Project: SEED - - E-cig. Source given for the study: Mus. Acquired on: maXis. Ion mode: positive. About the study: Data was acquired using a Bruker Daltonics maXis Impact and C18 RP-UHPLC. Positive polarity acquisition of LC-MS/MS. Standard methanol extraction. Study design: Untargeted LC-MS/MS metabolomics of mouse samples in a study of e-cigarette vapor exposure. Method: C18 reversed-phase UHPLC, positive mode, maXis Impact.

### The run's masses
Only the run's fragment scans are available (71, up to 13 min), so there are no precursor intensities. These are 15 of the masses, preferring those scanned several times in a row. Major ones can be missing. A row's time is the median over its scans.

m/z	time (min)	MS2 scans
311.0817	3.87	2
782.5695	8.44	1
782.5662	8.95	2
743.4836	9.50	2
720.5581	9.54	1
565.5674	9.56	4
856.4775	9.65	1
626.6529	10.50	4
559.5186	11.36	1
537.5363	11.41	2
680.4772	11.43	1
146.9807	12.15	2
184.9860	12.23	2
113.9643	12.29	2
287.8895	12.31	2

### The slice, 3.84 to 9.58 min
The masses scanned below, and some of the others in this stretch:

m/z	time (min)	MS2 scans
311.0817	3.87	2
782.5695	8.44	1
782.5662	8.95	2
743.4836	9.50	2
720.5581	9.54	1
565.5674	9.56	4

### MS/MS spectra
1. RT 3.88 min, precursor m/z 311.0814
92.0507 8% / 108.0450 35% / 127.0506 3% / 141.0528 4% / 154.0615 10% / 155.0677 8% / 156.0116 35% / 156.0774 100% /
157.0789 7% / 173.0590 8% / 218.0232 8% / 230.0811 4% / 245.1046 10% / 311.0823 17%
Likely Sulfadimethoxine, COc1cc(NS(=O)(=O)c2ccc(N)cc2)nc(OC)n1 (C12H14N4O4S, [M+H]+). Likely class: Benzene and substituted derivatives.
Candidates for C12H14N4O4S [M+H]+, with the chance of each: Sulfadimethoxine, COc1cc(NS(=O)(=O)c2ccc(N)cc2)nc(OC)n1 (0.79); sulphamoprine, COc1cc(OC)nc(NS(=O)(=O)c2ccc(N)cc2)n1 (0.09); Sulfadoxine, COc1ncnc(NS(=O)(=O)c2ccc(N)cc2)c1OC (0.05); other (0.07)
Peak assignments: 108.0450 C6H6NO+; 156.0116 C6H6NO2S+; 218.0232 C6H8N3O4S+; 311.0823 C12H15N4O4S+ precursor

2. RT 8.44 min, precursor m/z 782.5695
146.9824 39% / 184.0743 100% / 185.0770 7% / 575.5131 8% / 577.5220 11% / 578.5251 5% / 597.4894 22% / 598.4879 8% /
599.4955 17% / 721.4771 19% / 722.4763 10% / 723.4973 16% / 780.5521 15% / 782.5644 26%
Tentative composition C44H81NO8P+. Likely class: Glycerophospholipids.
Peak assignments: 146.9824 C4H4O4P+; 598.4879 C35H69NO4P+; 723.4973 C41H72O8P+; 782.5644 C44H81NO8P+ precursor

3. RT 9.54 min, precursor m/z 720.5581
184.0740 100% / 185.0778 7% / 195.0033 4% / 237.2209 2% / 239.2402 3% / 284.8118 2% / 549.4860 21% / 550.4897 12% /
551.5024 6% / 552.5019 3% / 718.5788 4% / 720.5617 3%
Tentative composition C39H79NO8P+.
Peak assignments: 549.4860 C35H65O4+; 550.4897 C31H69NO4P+; 551.5024 C35H67O4+

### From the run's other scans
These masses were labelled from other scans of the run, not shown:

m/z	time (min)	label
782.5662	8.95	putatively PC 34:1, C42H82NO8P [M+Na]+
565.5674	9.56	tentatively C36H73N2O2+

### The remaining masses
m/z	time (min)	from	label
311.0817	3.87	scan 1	likely Sulfadimethoxine, C12H14N4O4S [M+H]+, often an added standard
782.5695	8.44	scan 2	tentatively C44H81NO8P+
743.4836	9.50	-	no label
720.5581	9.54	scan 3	tentatively C39H79NO8P+